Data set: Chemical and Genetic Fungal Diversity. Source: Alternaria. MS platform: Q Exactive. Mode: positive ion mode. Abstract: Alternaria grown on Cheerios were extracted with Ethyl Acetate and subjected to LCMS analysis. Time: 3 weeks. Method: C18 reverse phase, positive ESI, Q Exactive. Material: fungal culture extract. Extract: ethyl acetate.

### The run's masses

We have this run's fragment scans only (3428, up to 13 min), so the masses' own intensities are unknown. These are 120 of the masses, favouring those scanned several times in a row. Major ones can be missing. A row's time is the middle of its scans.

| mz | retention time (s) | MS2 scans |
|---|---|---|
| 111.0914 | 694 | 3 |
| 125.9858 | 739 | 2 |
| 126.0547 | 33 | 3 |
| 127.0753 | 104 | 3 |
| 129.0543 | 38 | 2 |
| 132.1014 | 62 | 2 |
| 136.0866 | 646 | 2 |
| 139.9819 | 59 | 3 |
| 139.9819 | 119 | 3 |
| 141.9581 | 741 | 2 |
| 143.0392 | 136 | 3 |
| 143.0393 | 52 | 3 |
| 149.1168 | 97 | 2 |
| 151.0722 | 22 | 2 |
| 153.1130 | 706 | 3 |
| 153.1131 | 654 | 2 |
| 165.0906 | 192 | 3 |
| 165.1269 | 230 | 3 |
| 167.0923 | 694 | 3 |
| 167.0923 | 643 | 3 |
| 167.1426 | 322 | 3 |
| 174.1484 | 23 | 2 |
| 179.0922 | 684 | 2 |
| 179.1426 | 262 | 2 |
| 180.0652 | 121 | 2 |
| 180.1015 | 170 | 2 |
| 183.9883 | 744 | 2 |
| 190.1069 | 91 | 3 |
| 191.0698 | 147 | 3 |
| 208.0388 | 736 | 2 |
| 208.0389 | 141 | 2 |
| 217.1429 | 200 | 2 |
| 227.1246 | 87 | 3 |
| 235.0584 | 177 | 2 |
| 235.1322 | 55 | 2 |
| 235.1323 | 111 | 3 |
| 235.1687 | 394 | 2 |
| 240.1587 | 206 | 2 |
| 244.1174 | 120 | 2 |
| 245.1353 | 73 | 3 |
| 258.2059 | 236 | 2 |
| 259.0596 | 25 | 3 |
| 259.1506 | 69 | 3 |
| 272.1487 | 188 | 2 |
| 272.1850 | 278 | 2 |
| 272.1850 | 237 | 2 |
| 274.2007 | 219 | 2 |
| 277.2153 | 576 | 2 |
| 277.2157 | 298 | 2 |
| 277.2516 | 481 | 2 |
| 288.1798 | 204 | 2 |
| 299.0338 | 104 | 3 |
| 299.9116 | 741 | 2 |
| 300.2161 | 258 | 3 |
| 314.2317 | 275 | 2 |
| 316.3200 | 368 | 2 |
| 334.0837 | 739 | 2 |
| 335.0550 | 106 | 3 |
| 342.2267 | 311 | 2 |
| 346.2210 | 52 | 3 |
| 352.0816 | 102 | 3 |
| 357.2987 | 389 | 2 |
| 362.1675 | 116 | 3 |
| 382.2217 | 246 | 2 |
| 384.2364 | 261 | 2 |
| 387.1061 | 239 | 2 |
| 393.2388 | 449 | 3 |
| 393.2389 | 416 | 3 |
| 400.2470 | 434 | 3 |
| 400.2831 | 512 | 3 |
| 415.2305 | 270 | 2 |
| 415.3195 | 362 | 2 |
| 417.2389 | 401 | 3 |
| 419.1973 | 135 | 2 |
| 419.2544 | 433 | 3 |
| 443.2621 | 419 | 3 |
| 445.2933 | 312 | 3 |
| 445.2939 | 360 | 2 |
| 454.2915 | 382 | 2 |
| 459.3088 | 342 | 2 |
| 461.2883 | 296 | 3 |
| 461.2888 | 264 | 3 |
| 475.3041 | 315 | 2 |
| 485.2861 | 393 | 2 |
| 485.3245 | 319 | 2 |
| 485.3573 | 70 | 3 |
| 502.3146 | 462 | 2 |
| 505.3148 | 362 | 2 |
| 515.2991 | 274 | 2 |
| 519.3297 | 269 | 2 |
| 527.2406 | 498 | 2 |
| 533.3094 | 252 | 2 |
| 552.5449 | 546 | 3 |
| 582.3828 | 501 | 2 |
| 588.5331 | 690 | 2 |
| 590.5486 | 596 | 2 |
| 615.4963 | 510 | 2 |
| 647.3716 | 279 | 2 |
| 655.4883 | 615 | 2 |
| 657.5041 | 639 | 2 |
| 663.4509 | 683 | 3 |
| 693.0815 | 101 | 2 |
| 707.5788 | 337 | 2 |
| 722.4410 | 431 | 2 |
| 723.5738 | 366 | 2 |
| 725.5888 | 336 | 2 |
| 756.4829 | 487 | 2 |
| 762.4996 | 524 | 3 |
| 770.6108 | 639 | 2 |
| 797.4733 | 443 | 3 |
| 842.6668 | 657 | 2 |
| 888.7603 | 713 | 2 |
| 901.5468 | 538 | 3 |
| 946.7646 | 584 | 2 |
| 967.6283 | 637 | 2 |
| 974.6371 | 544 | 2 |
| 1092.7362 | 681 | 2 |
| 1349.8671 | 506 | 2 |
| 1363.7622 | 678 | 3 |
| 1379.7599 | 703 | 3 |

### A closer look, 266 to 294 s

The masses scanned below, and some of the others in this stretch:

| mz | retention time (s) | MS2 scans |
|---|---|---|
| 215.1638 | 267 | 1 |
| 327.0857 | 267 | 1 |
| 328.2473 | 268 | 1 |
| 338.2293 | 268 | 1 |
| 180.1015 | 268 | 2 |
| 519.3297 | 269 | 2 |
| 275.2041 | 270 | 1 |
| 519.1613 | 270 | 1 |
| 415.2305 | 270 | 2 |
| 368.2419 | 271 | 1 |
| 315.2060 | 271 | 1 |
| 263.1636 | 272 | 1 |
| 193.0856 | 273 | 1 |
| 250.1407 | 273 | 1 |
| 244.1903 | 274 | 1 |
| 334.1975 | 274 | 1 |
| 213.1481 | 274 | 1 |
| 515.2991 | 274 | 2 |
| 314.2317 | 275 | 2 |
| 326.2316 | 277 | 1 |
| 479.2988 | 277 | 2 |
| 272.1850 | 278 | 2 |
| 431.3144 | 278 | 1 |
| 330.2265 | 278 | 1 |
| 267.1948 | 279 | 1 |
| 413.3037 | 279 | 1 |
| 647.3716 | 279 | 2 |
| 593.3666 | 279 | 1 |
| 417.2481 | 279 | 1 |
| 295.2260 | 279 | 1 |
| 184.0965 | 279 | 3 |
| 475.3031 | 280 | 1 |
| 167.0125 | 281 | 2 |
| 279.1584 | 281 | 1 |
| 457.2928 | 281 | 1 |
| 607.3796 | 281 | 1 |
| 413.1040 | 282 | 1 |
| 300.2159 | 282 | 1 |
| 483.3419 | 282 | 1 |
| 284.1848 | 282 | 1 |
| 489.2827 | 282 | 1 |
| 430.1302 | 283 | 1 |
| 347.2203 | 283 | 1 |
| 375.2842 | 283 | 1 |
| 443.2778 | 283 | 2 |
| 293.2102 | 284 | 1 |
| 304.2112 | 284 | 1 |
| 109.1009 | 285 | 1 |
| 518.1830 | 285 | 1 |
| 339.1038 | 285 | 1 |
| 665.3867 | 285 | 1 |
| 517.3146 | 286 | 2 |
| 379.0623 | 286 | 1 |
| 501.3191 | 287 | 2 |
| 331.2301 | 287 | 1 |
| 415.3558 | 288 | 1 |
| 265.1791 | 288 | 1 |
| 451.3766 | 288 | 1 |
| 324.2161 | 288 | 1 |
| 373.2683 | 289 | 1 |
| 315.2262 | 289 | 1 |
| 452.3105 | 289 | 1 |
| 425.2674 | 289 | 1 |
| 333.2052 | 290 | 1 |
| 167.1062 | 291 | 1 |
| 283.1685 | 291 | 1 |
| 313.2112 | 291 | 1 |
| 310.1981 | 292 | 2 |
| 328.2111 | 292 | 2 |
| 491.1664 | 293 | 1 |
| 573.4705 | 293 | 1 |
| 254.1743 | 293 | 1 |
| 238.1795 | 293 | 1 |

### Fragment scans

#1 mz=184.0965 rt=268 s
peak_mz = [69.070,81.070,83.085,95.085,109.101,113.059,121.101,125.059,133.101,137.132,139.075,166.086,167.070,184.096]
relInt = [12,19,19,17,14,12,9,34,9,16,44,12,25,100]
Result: Composition C9H14NO3+; not identified further.
Peak assignments:
184.096: precursor
167.070: C9H11O3+ loss of NH3
166.086: C9H12NO2+ loss of H2O
139.075: C8H11O2+ loss of CH3NO
125.059: C7H9O2+ loss of C2H5NO
113.059: C6H9O2+ loss of C3H5NO
109.101: C8H13+ loss of CHNO3
95.085: C7H11+ loss of C2H3NO3
83.085: C6H11+
81.070: C6H9+
69.070: C5H9+

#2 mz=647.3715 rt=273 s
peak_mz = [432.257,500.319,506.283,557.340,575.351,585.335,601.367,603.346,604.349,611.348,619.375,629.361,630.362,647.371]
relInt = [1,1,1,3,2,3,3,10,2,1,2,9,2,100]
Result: Ion C30H52N6NaO8+, likely [M+Na]+ of C30H52N6O8; structure open.
Peak assignments:
647.371: precursor
629.361: C30H50N6NaO7+ loss of H2O
619.375: C29H52N6NaO7+ loss of CO
603.346: C28H48N6NaO7+ loss of C2H4O
601.367: C29H50N6NaO6+ loss of CH2O2
585.335: C28H46N6NaO6+ loss of C2H6O2
575.351: C27H48N6NaO6+ loss of C3H4O2
557.340: C27H46N6NaO5+ loss of C3H6O3

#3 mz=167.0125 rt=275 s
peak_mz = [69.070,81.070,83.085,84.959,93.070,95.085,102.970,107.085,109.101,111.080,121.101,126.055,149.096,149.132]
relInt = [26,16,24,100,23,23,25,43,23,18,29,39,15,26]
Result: Reads as inorganic or metal-containing ion. This scan alone may not settle the call.

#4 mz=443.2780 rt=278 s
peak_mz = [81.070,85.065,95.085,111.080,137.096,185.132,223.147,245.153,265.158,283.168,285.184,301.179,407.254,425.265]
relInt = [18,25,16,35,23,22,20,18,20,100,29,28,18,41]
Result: Composition C27H39O5+; not identified further.
Peak assignments:
301.179: C19H25O3+
285.184: C19H25O2+
283.168: C19H23O2+
265.158: C19H21O+
245.153: C16H21O2+
223.147: C17H19+
185.132: C14H17+
137.096: C9H13O+
111.080: C7H11O+
95.085: C7H11+
85.065: C5H9O+
81.070: C6H9+

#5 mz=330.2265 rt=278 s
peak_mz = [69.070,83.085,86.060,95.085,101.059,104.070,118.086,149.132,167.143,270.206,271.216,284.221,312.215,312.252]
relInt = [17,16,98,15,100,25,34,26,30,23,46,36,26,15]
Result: Ion C17H32NO5+, likely [M+H]+ of C17H31NO5; structure open.
Candidates for C17H31NO5 [M+H]+, with the chance of each:
O=C(O)CCCCCCCCCCCC(=O)NCCCC(=O)O (in silico) 0.07
12-[(1-carboxy-2-methylpropyl)amino]-12-oxododecanoic acid, CC(C)C(NC(=O)CCCCCCCCCCC(=O)O)C(=O)O (in silico) 0.06
glutamate dodecanoic acid, CCCCCCCCCCCC(=O)NC(CCC(=O)O)C(=O)O 0.03
something else 0.84
Peak assignments:
312.215: C17H30NO4+ loss of H2O
284.221: C16H30NO3+ loss of CH2O2
270.206: C15H28NO3+ loss of C2H4O2
167.143: C11H19O+
149.132: C11H17+
118.086: C5H12NO2+
104.070: C4H10NO2+
101.059: C5H9O2+
95.085: C7H11+
86.060: C4H8NO+
83.085: C6H11+
69.070: C5H9+

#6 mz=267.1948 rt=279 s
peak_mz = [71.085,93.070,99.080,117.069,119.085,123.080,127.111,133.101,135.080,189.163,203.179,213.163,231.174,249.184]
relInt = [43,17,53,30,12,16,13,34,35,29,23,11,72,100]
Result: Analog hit: FA 18:2;O | [M+H]+ | delta -30.0470 | -C2H6. Ion C16H27O3+, neutral C16H26O3. The formula is firmer than the structure.
Peak assignments:
249.184: C16H25O2+ loss of H2O
231.174: C16H23O+ loss of 2 H2O
213.163: C16H21+ loss of 3 H2O
203.179: C15H23+ loss of CH2O2 + H2O
135.080: C9H11O+
133.101: C10H13+
127.111: C8H15O+
123.080: C8H11O+
119.085: C9H11+
117.069: C9H9+
99.080: C6H11O+
93.070: C7H9+

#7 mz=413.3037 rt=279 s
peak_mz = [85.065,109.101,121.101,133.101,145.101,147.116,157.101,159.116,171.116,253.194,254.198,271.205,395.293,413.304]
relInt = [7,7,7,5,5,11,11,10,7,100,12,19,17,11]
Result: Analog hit: diosgenin | CC1CCC2(OC1)OC1CC3C4CC=C5CC(O)CCC5(C)C4CCC3(C)C1C2C | [M+H-H2O]+ | delta +15.9949 | +O. Ion formula C27H41O3+. The scaffold is a hypothesis.
Peak assignments:
413.304: precursor
395.293: C27H39O2+ loss of H2O
271.205: C19H27O+
253.194: C19H25+
171.116: C13H15+
159.116: C12H15+
157.101: C12H13+
147.116: C11H15+
145.101: C11H13+
133.101: C10H13+
109.101: C8H13+

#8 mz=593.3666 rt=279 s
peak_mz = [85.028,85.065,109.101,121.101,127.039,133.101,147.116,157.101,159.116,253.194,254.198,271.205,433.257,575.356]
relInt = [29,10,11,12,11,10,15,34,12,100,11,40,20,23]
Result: Composition C33H53O9+; not identified further. Likely class: Steroids and steroid derivatives.
Peak assignments:
575.356: C33H51O8+ loss of H2O
433.257: C25H37O6+
271.205: C19H27O+
253.194: C19H25+
159.116: C12H15+
157.101: C12H13+
147.116: C11H15+
133.101: C10H13+
127.039: C6H7O3+
109.101: C8H13+
85.065: C5H9O+
85.028: C4H5O2+

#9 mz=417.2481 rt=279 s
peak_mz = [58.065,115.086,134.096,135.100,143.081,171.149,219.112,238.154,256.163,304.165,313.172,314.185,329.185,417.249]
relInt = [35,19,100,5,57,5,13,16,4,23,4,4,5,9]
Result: Ion C22H33N4O4+, likely [M+H]+ of C22H32N4O4; structure open.
Candidates for C22H32N4O4 [M+H]+, with the chance of each:
CC(C)CC1N=C(O)C(C)N(C)C(=O)CN=C(O)C(Cc2ccccc2)N(C)C1=O 0.14
CC(C)CC1NC(=O)C(Cc2ccccc2)N(C)C(=O)CNC(=O)C(C)N(C)C1=O (in silico) 0.03
something else 0.83
Peak assignments:
417.249: precursor
329.185: C19H25N2O3+ loss of C3H8N2O
314.185: C18H24N3O2+
304.165: C16H22N3O3+
238.154: C12H20N3O2+
219.112: C12H15N2O2+
171.149: C9H19N2O+
143.081: C6H11N2O2+
134.096: C9H12N+
115.086: C5H11N2O+
58.065: C3H8N+

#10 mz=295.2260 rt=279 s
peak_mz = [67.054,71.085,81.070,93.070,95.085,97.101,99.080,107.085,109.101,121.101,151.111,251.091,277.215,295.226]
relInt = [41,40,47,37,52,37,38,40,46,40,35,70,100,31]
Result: Composition C18H31O3+; not identified further.
Peak assignments:
295.226: precursor
277.215: C18H29O2+ loss of H2O
151.111: C10H15O+
109.101: C8H13+
107.085: C8H11+
99.080: C6H11O+
97.101: C7H13+
95.085: C7H11+
93.070: C7H9+
81.070: C6H9+
71.085: C5H11+
67.054: C5H7+

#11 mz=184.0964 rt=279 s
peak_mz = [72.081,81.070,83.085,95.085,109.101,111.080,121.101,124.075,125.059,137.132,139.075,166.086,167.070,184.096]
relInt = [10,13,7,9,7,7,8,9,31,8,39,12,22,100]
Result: Composition C9H14NO3+; not identified further.
Peak assignments:
184.096: precursor
167.070: C9H11O3+ loss of NH3
166.086: C9H12NO2+ loss of H2O
139.075: C8H11O2+ loss of CH3NO
125.059: C7H9O2+ loss of C2H5NO
111.080: C7H11O+ loss of C2H3NO2
109.101: C8H13+ loss of CHNO3
95.085: C7H11+ loss of C2H3NO3
83.085: C6H11+
81.070: C6H9+

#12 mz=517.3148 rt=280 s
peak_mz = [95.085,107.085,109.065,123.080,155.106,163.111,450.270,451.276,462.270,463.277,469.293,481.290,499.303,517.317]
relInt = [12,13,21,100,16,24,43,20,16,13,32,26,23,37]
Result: Composition C30H45O7+; not identified further.
Peak assignments:
517.317: precursor
499.303: C30H43O6+ loss of H2O
469.293: C29H41O5+ loss of CH4O2
163.111: C11H15O+
155.106: C9H15O2+
123.080: C8H11O+
109.065: C7H9O+
107.085: C8H11+
95.085: C7H11+

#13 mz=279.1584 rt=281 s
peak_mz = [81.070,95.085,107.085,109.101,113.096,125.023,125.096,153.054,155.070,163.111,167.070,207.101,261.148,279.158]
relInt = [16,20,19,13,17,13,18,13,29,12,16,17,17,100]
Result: Composition C16H23O4+; not identified further.
Peak assignments:
279.158: precursor
261.148: C16H21O3+ loss of H2O
207.101: C12H15O3+ loss of C4H8O
167.070: C9H11O3+
163.111: C11H15O+
155.070: C8H11O3+
153.054: C8H9O3+
125.096: C8H13O+
125.023: C6H5O3+
113.096: C7H13O+
109.101: C8H13+
107.085: C8H11+
95.085: C7H11+
81.070: C6H9+

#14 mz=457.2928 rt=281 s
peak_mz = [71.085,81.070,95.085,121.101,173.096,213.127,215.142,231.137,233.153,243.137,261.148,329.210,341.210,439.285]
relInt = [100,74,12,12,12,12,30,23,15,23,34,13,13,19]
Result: Composition C28H41O5+; not identified further.
Peak assignments:
341.210: C22H29O3+
329.210: C21H29O3+
261.148: C16H21O3+
243.137: C16H19O2+
233.153: C15H21O2+
231.137: C15H19O2+
215.142: C15H19O+
213.127: C15H17O+
173.096: C12H13O+
95.085: C7H11+
81.070: C6H9+
71.085: C5H11+

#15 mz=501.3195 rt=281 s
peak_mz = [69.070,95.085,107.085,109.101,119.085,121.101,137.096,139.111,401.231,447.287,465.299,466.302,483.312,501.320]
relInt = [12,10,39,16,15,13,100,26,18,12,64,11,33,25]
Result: Composition C30H45O6+; not identified further.
Peak assignments:
501.320: precursor
465.299: C30H41O4+ loss of 2 H2O
447.287: C30H39O3+ loss of 3 H2O
401.231: C24H33O5+
139.111: C9H15O+
137.096: C9H13O+
119.085: C9H11+
109.101: C8H13+
107.085: C8H11+
95.085: C7H11+
69.070: C5H9+

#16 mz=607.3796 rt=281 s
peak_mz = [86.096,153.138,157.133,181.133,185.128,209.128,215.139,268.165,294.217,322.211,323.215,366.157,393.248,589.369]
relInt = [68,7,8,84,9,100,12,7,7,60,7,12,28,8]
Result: Ion formula probably C30H51N6O7+.
Candidates for C30H50N6O7 [M+H]+, with the chance of each:
fusahexin, CC(C)CC1NC(=O)C(C)NC(=O)C(CC(C)C)NC(=O)C(CC(C)C)NC(=O)C2CCC3OC(C)C(NC1=O)C(=O)N32 0.10
CCC(C)C1NC(=O)C2CC=CN2C(=O)C(C(C)O)NC(=O)C(CC(C)C)NC(=O)C(C)NC(=O)C(CC(C)C)NC1=O (in silico) 0.07
something else 0.83
Peak assignments:
589.369: C30H49N6O6+ loss of H2O
393.248: C20H33N4O4+
322.211: C17H28N3O3+
294.217: C16H28N3O2+
268.165: C13H22N3O3+
215.139: C10H19N2O3+
209.128: C11H17N2O2+
185.128: C9H17N2O2+
181.133: C10H17N2O+
157.133: C8H17N2O+
153.138: C9H17N2+
86.096: C5H12N+

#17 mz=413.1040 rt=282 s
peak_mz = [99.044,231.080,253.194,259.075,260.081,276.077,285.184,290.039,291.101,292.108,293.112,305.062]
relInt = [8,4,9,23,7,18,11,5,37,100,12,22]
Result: Small ions: 99.044 C5H7O2+. Candidate ion formulas, none certain: C14H25N2O8S2+, score 0.14.

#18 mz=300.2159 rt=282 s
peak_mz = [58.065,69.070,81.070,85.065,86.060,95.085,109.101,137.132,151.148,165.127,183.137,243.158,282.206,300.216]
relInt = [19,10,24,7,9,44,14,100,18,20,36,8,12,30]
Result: Composition C16H30NO4+; not identified further.
Peak assignments:
300.216: precursor
282.206: C16H28NO3+ loss of H2O
243.158: C13H23O4+ loss of C3H7N
183.137: C11H19O2+
165.127: C11H17O+
151.148: C11H19+
137.132: C10H17+
109.101: C8H13+
95.085: C7H11+
85.065: C5H9O+
81.070: C6H9+
69.070: C5H9+

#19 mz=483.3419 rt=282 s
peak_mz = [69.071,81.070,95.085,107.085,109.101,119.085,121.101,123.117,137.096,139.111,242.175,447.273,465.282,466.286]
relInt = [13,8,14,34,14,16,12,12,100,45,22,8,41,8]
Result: Ion formula probably C26H47N2O6+. Another ion of the same compound would help confirm this.
Peak assignments:
242.175: C13H24NO3+
139.111: C9H15O+
137.096: C9H13O+
119.085: C9H11+
109.101: C8H13+
107.085: C8H11+
95.085: C7H11+
81.070: C6H9+
69.071: C5H9+

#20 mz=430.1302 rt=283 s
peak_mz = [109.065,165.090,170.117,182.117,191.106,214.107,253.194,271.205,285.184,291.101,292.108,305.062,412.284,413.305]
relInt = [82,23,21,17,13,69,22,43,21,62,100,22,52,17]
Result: Small ions: 170.117 C9H16NO2+, 109.065 C7H9O+.

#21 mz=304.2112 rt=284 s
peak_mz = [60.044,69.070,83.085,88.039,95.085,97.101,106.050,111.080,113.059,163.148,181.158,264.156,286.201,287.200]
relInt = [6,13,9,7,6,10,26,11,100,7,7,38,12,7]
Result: Composition C15H30NO5+; not identified further.
Peak assignments:
286.201: C15H28NO4+ loss of H2O
181.158: C12H21O+
163.148: C12H19+
113.059: C6H9O2+
111.080: C7H11O+
97.101: C7H13+
95.085: C7H11+
83.085: C6H11+
69.070: C5H9+

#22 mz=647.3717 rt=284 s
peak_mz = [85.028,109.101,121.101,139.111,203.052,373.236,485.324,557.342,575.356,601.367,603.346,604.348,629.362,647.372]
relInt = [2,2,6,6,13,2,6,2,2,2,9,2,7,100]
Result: Ion C30H52N6NaO8+, likely [M+Na]+ of C30H52N6O8; structure open. Likely class: Carboxylic acids and derivatives. This scan alone may not settle the call.
Peak assignments:
647.372: precursor
629.362: C30H50N6NaO7+ loss of H2O
601.367: C29H50N6NaO6+ loss of CH2O2
575.356: C29H47N6O6+
373.236: C23H33O4+
139.111: C9H15O+
109.101: C8H13+
85.028: C4H5O2+

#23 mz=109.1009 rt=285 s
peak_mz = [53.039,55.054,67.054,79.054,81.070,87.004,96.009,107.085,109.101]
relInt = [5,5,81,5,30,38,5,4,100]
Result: Composition C8H13+; not identified further.
Peak assignments:
109.101: precursor
81.070: C6H9+ loss of C2H4
79.054: C6H7+ loss of C2H6
67.054: C5H7+ loss of C3H6
55.054: C4H7+ loss of C4H6
53.039: C4H5+ loss of C4H8

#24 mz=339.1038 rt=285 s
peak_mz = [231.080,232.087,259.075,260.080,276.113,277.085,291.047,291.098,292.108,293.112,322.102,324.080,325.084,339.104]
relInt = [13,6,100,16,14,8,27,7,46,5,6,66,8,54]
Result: Ion formula probably C20H19O3S+.
Peak assignments:
339.104: precursor
324.080: C19H16O3S+•
292.108: C19H16O3+•
291.047: C18H11O2S+
277.085: C18H13O3+ loss of C2H6S
276.113: C19H16O2+•
259.075: C18H11O2+
231.080: C17H11O+

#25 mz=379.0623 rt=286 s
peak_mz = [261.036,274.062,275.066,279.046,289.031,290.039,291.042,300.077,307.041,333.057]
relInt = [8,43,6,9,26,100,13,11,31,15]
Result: Ion formula probably C21H15O5S+.
Peak assignments:
333.057: C20H13O3S+ loss of CH2O2
307.041: C18H11O3S+ loss of C3H4O2
300.077: C20H12O3+•
290.039: C18H10O2S+•
279.046: C17H11O2S+
274.062: C18H10O3+•
261.036: C17H9OS+

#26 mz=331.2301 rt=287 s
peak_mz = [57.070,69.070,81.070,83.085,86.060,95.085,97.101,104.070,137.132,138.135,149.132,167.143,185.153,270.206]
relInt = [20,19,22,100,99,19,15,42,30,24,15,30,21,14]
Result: Ion formula probably C17H32NO5+. The selected precursor is its M+1 isotope peak.

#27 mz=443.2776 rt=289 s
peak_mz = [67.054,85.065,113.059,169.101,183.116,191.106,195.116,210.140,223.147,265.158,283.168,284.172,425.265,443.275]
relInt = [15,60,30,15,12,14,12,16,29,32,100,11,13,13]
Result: Composition C27H39O5+; not identified further.
Peak assignments:
443.275: precursor
283.168: C19H23O2+
265.158: C19H21O+
223.147: C17H19+
210.140: C16H18+•
195.116: C15H15+
191.106: C12H15O2+
183.116: C14H15+
169.101: C13H13+
113.059: C6H9O2+
85.065: C5H9O+
67.054: C5H7+

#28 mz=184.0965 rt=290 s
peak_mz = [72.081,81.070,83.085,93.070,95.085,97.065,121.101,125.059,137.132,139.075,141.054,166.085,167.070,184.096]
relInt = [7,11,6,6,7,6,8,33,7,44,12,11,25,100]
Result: Composition C9H14NO3+; not identified further.
Peak assignments:
184.096: precursor
167.070: C9H11O3+ loss of NH3
166.085: C9H12NO2+ loss of H2O
141.054: C7H9O3+ loss of C2H5N
139.075: C8H11O2+ loss of CH3NO
125.059: C7H9O2+ loss of C2H5NO
97.065: C6H9O+ loss of C3H5NO2
95.085: C7H11+ loss of C2H3NO3
93.070: C7H9+ loss of C2H5NO3
83.085: C6H11+
81.070: C6H9+
72.081: C4H10N+

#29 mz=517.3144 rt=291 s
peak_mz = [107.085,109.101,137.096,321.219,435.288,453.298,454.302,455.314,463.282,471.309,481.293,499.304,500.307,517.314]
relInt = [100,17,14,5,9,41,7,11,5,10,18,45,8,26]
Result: Composition C30H45O7+; not identified further.
Peak assignments:
517.314: precursor
499.304: C30H43O6+ loss of H2O
481.293: C30H41O5+ loss of 2 H2O
471.309: C29H43O5+ loss of CH2O2
463.282: C30H39O4+ loss of 3 H2O
455.314: C29H43O4+ loss of CH2O3
453.298: C29H41O4+ loss of CH2O2 + H2O
435.288: C29H39O3+
321.219: C23H29O+
137.096: C9H13O+
109.101: C8H13+
107.085: C8H11+

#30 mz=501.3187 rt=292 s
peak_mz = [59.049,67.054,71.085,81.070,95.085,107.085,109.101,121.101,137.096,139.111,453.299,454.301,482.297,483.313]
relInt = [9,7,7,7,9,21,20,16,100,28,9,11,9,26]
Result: Composition C30H45O6+; not identified further.
Peak assignments:
453.299: C29H41O4+ loss of CH4O2
139.111: C9H15O+
137.096: C9H13O+
109.101: C8H13+
107.085: C8H11+
95.085: C7H11+
81.070: C6H9+
71.085: C5H11+
67.054: C5H7+
59.049: C3H7O+

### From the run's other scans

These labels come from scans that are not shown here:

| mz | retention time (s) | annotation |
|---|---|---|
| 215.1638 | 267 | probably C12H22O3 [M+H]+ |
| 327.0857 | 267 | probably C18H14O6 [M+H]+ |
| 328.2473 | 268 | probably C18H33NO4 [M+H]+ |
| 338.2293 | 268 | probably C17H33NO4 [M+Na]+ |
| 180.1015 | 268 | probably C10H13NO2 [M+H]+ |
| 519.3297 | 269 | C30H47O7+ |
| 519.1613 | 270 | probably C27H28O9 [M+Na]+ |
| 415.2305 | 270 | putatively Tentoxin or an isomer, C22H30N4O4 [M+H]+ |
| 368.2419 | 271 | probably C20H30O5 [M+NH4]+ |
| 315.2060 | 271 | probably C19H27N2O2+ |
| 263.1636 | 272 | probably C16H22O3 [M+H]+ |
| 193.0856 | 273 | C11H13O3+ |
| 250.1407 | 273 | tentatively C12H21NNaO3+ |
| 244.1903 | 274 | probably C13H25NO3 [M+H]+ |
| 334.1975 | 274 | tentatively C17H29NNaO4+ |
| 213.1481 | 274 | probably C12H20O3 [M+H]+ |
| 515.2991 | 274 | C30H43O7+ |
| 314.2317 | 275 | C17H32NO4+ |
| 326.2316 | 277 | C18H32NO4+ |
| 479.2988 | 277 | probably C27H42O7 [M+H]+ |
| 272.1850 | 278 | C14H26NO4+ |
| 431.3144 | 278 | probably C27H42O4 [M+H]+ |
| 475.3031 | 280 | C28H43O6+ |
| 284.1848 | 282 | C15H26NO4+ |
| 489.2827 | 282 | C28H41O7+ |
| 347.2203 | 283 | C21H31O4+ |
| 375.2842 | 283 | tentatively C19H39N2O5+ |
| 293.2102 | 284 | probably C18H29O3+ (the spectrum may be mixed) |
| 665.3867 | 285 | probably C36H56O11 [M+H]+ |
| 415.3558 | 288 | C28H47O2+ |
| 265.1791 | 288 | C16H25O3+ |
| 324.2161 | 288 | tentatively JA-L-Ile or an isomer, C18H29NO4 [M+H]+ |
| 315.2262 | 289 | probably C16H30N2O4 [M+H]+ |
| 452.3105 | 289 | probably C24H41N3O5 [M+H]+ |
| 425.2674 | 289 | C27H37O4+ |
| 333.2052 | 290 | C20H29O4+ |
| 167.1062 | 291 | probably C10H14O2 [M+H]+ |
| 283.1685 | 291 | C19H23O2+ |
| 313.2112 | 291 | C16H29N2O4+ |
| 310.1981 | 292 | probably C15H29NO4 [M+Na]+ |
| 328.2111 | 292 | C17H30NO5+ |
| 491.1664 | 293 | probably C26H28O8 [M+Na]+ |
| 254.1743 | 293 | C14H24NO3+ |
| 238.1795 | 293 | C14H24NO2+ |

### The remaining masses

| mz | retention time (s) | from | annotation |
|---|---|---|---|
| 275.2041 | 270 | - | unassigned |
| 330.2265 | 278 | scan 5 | probably C17H31NO5 [M+H]+ |
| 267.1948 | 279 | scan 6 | probably C16H26O3 [M+H]+ |
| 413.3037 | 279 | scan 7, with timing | probably [M+H-H2O]+ of the molecule that gives 431.3144 (C27H42O4) |
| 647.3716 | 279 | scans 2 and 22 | probably C30H52N6O8 [M+Na]+ |
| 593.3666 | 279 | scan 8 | C33H53O9+ |
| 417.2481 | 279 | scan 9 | probably C22H32N4O4 [M+H]+ |
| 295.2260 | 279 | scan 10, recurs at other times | C18H31O3+ (perhaps background, or a peak's tail) |
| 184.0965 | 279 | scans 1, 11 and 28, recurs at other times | C9H14NO3+ (perhaps background, or a peak's tail) |
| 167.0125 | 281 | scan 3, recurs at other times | probably an inorganic or metal-containing ion (perhaps background, or a peak's tail) |
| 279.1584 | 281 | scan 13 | C16H23O4+ |
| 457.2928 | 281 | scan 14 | C28H41O5+ |
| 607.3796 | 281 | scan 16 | tentatively C30H51N6O7+ |
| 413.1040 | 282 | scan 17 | unassigned |
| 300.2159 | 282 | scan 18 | C16H30NO4+ |
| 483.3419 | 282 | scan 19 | tentatively C26H47N2O6+ |
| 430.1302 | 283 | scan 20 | unassigned |
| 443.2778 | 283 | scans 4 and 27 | C27H39O5+ |
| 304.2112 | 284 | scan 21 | C15H30NO5+ |
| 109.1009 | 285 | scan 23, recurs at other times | C8H13+ (perhaps background, or a peak's tail) |
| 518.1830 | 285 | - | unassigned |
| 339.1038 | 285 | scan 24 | tentatively C20H19O3S+ |
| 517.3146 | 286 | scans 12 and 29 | C30H45O7+ |
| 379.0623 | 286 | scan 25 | tentatively C21H15O5S+ |
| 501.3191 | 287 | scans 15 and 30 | C30H45O6+ |
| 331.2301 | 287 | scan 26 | perhaps an isotope peak of C17H32NO5+ |
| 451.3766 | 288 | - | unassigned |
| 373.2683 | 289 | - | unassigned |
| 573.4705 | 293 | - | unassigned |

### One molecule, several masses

- At 278 s, 2 masses probably come from one molecule, C27H42O4: 431.3144 [M+H]+ and 413.3037 [M+H-H2O]+.